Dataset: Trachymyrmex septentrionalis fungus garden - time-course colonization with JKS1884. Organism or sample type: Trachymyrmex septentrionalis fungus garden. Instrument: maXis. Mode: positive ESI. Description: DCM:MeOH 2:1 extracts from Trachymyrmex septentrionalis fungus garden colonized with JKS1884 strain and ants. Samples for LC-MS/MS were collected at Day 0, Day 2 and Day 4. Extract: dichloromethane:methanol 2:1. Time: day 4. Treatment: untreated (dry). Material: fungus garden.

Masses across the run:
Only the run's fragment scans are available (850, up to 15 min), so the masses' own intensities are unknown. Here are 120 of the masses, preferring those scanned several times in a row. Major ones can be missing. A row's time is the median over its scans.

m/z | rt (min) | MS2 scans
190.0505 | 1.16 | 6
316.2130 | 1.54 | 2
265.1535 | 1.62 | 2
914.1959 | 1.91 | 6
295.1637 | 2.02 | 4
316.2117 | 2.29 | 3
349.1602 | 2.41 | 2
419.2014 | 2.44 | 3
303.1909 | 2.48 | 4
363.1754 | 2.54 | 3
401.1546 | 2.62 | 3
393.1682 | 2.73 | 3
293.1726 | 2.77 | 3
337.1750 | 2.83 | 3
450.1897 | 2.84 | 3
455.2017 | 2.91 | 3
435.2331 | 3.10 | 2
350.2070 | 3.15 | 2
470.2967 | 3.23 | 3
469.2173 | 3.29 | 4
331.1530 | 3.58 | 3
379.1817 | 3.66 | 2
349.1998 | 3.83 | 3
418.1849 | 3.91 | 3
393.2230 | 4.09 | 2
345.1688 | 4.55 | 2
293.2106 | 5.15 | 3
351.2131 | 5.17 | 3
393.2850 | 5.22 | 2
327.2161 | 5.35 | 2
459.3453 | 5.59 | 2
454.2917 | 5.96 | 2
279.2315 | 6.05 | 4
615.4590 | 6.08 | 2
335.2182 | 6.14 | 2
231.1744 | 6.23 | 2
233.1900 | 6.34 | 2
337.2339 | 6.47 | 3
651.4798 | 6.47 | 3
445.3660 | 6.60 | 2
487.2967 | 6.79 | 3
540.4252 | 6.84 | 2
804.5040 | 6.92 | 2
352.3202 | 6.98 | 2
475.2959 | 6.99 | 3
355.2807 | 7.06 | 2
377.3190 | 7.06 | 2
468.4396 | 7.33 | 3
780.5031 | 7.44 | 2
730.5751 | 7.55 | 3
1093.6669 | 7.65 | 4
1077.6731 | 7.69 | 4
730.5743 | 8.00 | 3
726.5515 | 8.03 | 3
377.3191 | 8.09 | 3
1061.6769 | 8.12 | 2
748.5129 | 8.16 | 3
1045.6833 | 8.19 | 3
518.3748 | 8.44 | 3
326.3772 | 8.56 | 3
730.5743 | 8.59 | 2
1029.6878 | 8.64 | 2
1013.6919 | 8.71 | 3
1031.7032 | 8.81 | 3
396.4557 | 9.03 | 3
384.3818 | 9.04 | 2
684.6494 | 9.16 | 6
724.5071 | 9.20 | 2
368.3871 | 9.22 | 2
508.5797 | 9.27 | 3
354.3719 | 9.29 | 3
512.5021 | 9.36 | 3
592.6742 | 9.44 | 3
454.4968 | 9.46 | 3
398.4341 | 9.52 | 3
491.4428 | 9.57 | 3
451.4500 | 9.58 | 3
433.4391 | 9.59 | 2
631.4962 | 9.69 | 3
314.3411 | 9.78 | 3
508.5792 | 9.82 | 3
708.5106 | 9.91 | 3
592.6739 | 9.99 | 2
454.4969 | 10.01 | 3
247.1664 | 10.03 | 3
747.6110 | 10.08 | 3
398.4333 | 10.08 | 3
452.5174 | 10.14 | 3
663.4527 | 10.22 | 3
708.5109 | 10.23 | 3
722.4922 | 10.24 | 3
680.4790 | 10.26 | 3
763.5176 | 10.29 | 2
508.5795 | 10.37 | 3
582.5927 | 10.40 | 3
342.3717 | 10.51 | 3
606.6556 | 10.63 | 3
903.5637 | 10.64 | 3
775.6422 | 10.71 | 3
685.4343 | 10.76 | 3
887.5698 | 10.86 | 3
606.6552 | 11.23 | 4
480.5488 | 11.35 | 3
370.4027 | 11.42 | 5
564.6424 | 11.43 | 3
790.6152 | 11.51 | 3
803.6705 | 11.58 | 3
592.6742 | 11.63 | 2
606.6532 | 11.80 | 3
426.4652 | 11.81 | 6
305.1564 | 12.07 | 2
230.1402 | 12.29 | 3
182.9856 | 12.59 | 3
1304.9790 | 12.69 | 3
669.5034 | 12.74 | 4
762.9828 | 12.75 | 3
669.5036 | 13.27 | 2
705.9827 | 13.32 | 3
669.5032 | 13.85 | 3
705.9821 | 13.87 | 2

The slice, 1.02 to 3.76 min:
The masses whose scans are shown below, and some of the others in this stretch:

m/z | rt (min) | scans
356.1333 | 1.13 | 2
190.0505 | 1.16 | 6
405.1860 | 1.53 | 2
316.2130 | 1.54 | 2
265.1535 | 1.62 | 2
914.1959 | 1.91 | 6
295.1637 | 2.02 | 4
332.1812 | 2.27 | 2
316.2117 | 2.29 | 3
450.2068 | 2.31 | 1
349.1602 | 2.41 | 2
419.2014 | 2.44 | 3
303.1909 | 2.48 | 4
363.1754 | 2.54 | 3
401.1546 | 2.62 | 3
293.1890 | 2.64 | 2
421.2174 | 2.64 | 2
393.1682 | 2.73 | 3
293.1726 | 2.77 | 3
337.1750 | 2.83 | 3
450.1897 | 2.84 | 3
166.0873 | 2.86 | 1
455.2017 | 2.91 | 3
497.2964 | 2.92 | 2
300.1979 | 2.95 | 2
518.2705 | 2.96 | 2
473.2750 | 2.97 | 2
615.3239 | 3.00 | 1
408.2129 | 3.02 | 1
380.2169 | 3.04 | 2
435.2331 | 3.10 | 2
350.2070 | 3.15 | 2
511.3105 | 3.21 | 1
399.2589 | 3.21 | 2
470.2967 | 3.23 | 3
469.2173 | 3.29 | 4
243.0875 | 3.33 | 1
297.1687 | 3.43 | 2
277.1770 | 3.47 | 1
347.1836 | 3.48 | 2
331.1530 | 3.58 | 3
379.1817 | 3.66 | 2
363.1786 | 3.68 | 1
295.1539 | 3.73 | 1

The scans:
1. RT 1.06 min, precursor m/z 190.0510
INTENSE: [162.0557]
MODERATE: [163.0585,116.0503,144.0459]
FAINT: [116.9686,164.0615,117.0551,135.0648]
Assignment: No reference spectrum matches. No formula scored well. Neutral losses: CH2O2 to 144.0459. By mass alone: 116.0503 C8H6N+.

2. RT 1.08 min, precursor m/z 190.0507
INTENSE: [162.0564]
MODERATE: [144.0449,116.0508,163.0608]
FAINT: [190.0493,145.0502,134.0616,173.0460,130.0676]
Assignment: Ion formula probably C10H8NO3+. A better scan would help confirm this. Confidence 0.54.
Chance of each structure for C10H7NO3 [M+H]+:
Kynurenic acid, O=C(O)c1cc(=O)c2ccccc2[nH]1, p=0.13
8-hydroxy-2-quinolinecarboxylic acid, O=C(O)c1ccc2cccc(O)c2n1, p=0.03
other, p=0.84
Peak formulas, by exact mass:
116.0508 C8H6N+ loss of C2H2O3
144.0449 C9H6NO+ loss of CH2O2
162.0564 C9H8NO2+ loss of CO
190.0493 C10H8NO3+ precursor

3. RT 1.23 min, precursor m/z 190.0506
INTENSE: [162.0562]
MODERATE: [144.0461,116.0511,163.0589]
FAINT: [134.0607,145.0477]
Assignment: Likely Kynurenic acid, O=C(O)c1cc(=O)c2ccccc2[nH]1 (C10H7NO3, [M+H]+). Confidence 0.80. Class: Quinolines and derivatives.
Chance of each structure for C10H7NO3 [M+H]+:
Kynurenic acid, O=C(O)c1cc(=O)c2ccccc2[nH]1, p=0.80
8-hydroxy-2-quinolinecarboxylic acid, O=C(O)c1ccc2cccc(O)c2n1, p=0.05
other, p=0.15
Peak formulas, by exact mass:
116.0511 C8H6N+ loss of C2H2O3
134.0607 C8H8NO+ loss of C2O2
144.0461 C9H6NO+ loss of CH2O2
162.0562 C9H8NO2+ loss of CO

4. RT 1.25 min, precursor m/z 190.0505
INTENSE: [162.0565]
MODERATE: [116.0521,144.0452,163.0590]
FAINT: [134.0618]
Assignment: Likely Kynurenic acid, O=C(O)c1cc(=O)c2ccccc2[nH]1 (C10H7NO3, [M+H]+). Confidence 0.80. Class: Quinolines and derivatives.
Chance of each structure for C10H7NO3 [M+H]+:
Kynurenic acid, O=C(O)c1cc(=O)c2ccccc2[nH]1, p=0.80
8-hydroxy-2-quinolinecarboxylic acid, O=C(O)c1ccc2cccc(O)c2n1, p=0.05
other, p=0.15
Peak formulas, by exact mass:
144.0452 C9H6NO+ loss of CH2O2
162.0565 C9H8NO2+ loss of CO

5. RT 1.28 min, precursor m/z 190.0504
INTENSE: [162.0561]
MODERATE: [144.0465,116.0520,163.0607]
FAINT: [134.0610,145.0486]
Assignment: Ion formula probably C10H8NO3+. A better scan would help confirm this. Confidence 0.53.
Chance of each structure for C10H7NO3 [M+H]+:
Kynurenic acid, O=C(O)c1cc(=O)c2ccccc2[nH]1, p=0.13
8-hydroxy-2-quinolinecarboxylic acid, O=C(O)c1ccc2cccc(O)c2n1, p=0.03
other, p=0.84
Peak formulas, by exact mass:
162.0561 C9H8NO2+ loss of CO

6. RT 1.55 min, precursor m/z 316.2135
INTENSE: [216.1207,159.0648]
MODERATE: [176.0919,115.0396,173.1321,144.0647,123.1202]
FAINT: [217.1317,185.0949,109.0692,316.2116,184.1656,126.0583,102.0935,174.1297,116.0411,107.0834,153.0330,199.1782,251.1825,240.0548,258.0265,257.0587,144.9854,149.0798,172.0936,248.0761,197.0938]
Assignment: Ion formula probably C16H30NO5+. A better scan would help confirm this.

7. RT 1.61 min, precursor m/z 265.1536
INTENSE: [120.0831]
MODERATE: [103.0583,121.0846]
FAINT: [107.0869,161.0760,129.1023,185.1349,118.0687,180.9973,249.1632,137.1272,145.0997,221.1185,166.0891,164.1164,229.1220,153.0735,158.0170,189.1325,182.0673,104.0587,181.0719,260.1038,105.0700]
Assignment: Ion C14H21N2O3+, likely [M+H]+ of C14H20N2O3; structure open. Some main peaks are unassigned, so the spectrum may be mixed.

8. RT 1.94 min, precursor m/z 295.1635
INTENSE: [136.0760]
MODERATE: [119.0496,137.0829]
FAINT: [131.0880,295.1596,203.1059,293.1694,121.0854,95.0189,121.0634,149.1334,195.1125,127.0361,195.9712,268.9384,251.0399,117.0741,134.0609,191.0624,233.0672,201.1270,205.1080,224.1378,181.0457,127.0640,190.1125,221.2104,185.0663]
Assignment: Tentatively H-Tyr-Leu-OH, CC(C)CC(NC(=O)C(N)Cc1ccc(O)cc1)C(=O)O or a related isomer (C15H22N2O4, [M+H]+). Confidence 0.58. Class: Carboxylic acids and derivatives.
Peak formulas, by exact mass:
119.0496 C8H7O+ loss of C7H16N2O3
134.0609 C8H8NO+ loss of C7H15NO3
136.0760 C8H10NO+ loss of C7H13NO3
149.1334 C11H17+ loss of C4H6N2O4
195.1125 C10H15N2O2+ loss of C5H8O2

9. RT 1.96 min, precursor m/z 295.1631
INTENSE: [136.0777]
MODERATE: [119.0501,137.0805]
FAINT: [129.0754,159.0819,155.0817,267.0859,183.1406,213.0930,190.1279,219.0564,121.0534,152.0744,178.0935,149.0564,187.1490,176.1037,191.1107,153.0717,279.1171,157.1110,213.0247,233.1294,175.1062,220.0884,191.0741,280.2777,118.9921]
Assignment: Composition C15H23N2O4+; not identified further. A better scan would help confirm this. Some main peaks are unassigned, so the spectrum may be mixed.

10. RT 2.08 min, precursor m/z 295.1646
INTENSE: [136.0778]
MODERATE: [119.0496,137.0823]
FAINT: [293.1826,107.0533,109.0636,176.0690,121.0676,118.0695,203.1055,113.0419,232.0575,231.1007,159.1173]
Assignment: Composition C15H23N2O4+; not identified further. A better scan would help confirm this. Some main peaks are unassigned, so the spectrum may be mixed.

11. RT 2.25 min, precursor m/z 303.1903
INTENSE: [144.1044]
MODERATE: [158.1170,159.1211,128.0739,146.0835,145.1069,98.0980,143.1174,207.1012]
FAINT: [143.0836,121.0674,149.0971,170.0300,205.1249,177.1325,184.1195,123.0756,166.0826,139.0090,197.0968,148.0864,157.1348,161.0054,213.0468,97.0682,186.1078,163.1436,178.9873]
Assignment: Ion formula probably C14H27N2O5+. A better scan would help confirm this. Some main peaks are unassigned, so the spectrum may be mixed.

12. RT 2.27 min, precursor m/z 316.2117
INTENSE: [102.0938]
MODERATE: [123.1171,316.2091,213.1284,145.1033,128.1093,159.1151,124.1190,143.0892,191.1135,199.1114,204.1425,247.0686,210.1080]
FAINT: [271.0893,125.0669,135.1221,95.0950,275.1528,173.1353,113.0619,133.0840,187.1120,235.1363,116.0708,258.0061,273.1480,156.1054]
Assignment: Ion formula probably C16H30NO5+. A better scan would help confirm this. Some main peaks are unassigned, so the spectrum may be mixed.

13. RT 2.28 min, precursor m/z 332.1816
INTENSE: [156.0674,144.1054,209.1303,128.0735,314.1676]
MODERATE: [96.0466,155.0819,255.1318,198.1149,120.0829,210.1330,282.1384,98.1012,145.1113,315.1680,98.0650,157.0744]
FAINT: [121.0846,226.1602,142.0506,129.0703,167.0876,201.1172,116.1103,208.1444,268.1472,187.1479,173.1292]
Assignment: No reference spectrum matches. No formula scored well. By mass alone: 142.0506 C6H8NO3+, 129.0703 C10H9+.

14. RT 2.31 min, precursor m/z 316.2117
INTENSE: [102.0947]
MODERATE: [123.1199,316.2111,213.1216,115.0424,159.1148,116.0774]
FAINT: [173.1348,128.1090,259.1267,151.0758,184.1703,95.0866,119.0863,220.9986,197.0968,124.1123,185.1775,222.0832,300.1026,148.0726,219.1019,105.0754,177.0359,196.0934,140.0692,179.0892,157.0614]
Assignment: Composition C16H30NO5+; not identified further. A better scan would help confirm this. Some main peaks are unassigned, so the spectrum may be mixed.

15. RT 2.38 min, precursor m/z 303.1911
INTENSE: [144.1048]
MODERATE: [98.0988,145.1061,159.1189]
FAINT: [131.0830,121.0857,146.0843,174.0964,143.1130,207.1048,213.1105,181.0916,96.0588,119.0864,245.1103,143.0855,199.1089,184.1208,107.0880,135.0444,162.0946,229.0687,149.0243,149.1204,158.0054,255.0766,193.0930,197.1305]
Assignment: Ion formula probably C14H27N2O5+. A better scan would help confirm this. Some main peaks are unassigned, so the spectrum may be mixed.

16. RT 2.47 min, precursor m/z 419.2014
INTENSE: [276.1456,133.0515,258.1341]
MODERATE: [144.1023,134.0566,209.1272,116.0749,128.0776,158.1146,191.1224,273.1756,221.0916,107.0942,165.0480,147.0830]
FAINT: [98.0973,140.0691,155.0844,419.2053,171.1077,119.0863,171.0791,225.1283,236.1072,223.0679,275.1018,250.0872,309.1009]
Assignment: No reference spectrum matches. No formula scored well. By mass alone: 119.0863 C9H11+, 98.0973 C6H12N+.

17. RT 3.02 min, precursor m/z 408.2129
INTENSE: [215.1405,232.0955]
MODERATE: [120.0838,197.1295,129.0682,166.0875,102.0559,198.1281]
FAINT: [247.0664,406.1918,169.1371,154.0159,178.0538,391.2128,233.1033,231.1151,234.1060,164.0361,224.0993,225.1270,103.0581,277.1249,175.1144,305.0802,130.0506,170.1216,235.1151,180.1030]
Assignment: Tentatively Glu-Ile-Phe, CCC(C)C(NC(=O)C(N)CCC(=O)O)C(=O)NC(Cc1ccccc1)C(=O)O or a related isomer (C20H29N3O6, [M+H]+). Confidence 0.52. Class: Polypeptides.
Chance of each structure for C20H29N3O6 [M+H]+:
Glu-Ile-Phe, CCC(C)C(NC(=O)C(N)CCC(=O)O)C(=O)NC(Cc1ccccc1)C(=O)O, p=0.22
Glu-Leu-Phe, CC(C)CC(NC(=O)C(N)CCC(=O)O)C(=O)NC(Cc1ccccc1)C(=O)O, p=0.05
other, p=0.73
Peak formulas, by exact mass:
102.0559 C4H8NO2+
130.0506 C5H8NO3+
164.0361 C8H6NO3+
166.0875 C9H12NO2+
180.1030 C10H14NO2+
197.1295 C10H17N2O2+
198.1281 C14H16N+
215.1405 C10H19N2O3+ loss of C10H11NO3
231.1151 C13H15N2O2+ loss of C7H15NO4
233.1033 C10H17O6+ loss of C10H13N3
277.1249 C19H17O2+

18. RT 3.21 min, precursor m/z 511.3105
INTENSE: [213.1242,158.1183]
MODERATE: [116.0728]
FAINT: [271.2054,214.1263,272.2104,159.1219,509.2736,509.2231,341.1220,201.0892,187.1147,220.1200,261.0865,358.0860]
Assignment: Ion C25H43N4O7+, likely [M+H]+ of C25H42N4O7; structure open. Confidence 0.91. Class: Polypeptides.
Peak formulas, by exact mass:
158.1183 C8H16NO2+
213.1242 C10H17N2O3+

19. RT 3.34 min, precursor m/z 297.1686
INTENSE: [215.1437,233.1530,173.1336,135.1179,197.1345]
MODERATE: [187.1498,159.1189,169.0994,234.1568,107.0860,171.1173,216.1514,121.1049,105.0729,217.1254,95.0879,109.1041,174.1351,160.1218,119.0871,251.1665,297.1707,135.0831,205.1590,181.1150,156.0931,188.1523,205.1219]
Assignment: Ion C16H25O5+, likely [M+H]+ of C16H24O5; structure open. Confidence 0.95.
Peak formulas, by exact mass:
107.0860 C8H11+ loss of C8H14O5
119.0871 C9H11+ loss of C7H14O5
135.1179 C10H15+ loss of C6H10O5
156.0931 C12H12+•
171.1173 C13H15+
173.1336 C13H17+ loss of C3H8O5
187.1498 C14H19+ loss of C2H6O5
197.1345 C15H17+
205.1590 C14H21O+ loss of C2H4O4
215.1437 C15H19O+
216.1514 C15H20O+•
251.1665 C15H23O3+ loss of CH2O2
297.1707 C16H25O5+ precursor

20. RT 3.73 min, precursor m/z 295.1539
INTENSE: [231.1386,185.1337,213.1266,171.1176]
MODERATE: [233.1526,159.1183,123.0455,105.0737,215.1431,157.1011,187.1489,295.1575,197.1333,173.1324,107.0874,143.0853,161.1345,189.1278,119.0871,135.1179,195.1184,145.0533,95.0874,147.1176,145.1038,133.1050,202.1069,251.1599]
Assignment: Ion C16H23O5+, likely [M+H]+ of C16H22O5; structure open. Confidence 0.93.
Chance of each structure for C16H22O5 [M+H]+:
Oidiolactone e, CC1(C(=O)O)CCCC2(C)C3CC(=O)OCC3(O)C=CC12, p=0.07
Oidiolactone F, CC1(C(=O)O)CCCC2(C)C1CC=C1COC(=O)CC12O, p=0.04
other, p=0.89
Peak formulas, by exact mass:
119.0871 C9H11+ loss of C7H12O5
123.0455 C7H7O2+ loss of C9H16O3
135.1179 C10H15+ loss of C6H8O5
143.0853 C11H11+ loss of C5H12O5
147.1176 C11H15+ loss of C5H8O5
157.1011 C12H13+ loss of C4H10O5
159.1183 C12H15+ loss of C4H8O5
171.1176 C13H15+ loss of C3H8O5
173.1324 C13H17+ loss of C3H6O5
185.1337 C14H17+ loss of C2H6O5
187.1489 C14H19+ loss of C2H4O5
189.1278 C13H17O+ loss of C3H6O4
195.1184 C15H15+
197.1333 C15H17+
215.1431 C15H19O+ loss of CH4O4
231.1386 C15H19O2+ loss of CH2O2 + H2O
295.1575 C16H23O5+ precursor

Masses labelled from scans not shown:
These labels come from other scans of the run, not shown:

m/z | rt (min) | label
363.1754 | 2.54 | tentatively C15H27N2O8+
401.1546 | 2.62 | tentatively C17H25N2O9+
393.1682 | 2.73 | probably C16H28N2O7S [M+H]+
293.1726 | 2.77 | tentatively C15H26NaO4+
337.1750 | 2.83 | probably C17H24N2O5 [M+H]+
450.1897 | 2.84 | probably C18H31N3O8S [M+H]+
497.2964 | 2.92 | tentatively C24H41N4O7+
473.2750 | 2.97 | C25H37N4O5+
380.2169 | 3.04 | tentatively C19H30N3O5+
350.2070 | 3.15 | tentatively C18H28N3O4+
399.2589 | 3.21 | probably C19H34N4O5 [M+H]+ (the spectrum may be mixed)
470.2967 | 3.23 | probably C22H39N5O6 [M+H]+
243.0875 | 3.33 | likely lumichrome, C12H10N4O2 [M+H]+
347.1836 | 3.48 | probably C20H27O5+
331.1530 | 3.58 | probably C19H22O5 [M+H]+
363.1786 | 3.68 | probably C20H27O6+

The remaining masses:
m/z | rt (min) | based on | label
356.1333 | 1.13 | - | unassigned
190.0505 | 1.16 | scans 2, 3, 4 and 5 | likely Kynurenic acid, C10H7NO3 [M+H]+
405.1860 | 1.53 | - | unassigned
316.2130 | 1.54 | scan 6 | tentatively C16H30NO5+
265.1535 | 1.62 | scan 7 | probably C14H20N2O3 [M+H]+ (the spectrum may be mixed)
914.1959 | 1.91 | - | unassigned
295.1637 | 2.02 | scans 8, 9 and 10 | tentatively H-Tyr-Leu-OH or an isomer, C15H22N2O4 [M+H]+
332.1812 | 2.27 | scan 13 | unassigned
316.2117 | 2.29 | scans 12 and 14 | tentatively C16H30NO5+ (the spectrum may be mixed)
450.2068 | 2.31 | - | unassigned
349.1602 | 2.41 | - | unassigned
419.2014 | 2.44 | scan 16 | unassigned
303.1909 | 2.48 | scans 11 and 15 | tentatively C14H27N2O5+ (the spectrum may be mixed)
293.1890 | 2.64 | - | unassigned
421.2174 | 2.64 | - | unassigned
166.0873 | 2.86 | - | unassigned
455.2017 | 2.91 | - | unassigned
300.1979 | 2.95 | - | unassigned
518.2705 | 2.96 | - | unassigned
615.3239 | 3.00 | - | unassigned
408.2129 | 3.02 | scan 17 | tentatively Glu-Ile-Phe or an isomer, C20H29N3O6 [M+H]+
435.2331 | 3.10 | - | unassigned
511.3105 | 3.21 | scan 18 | probably C25H42N4O7 [M+H]+
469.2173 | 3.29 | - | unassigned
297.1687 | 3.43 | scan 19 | probably C16H24O5 [M+H]+
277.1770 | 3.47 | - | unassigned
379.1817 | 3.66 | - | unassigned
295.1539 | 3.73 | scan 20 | probably C16H22O5 [M+H]+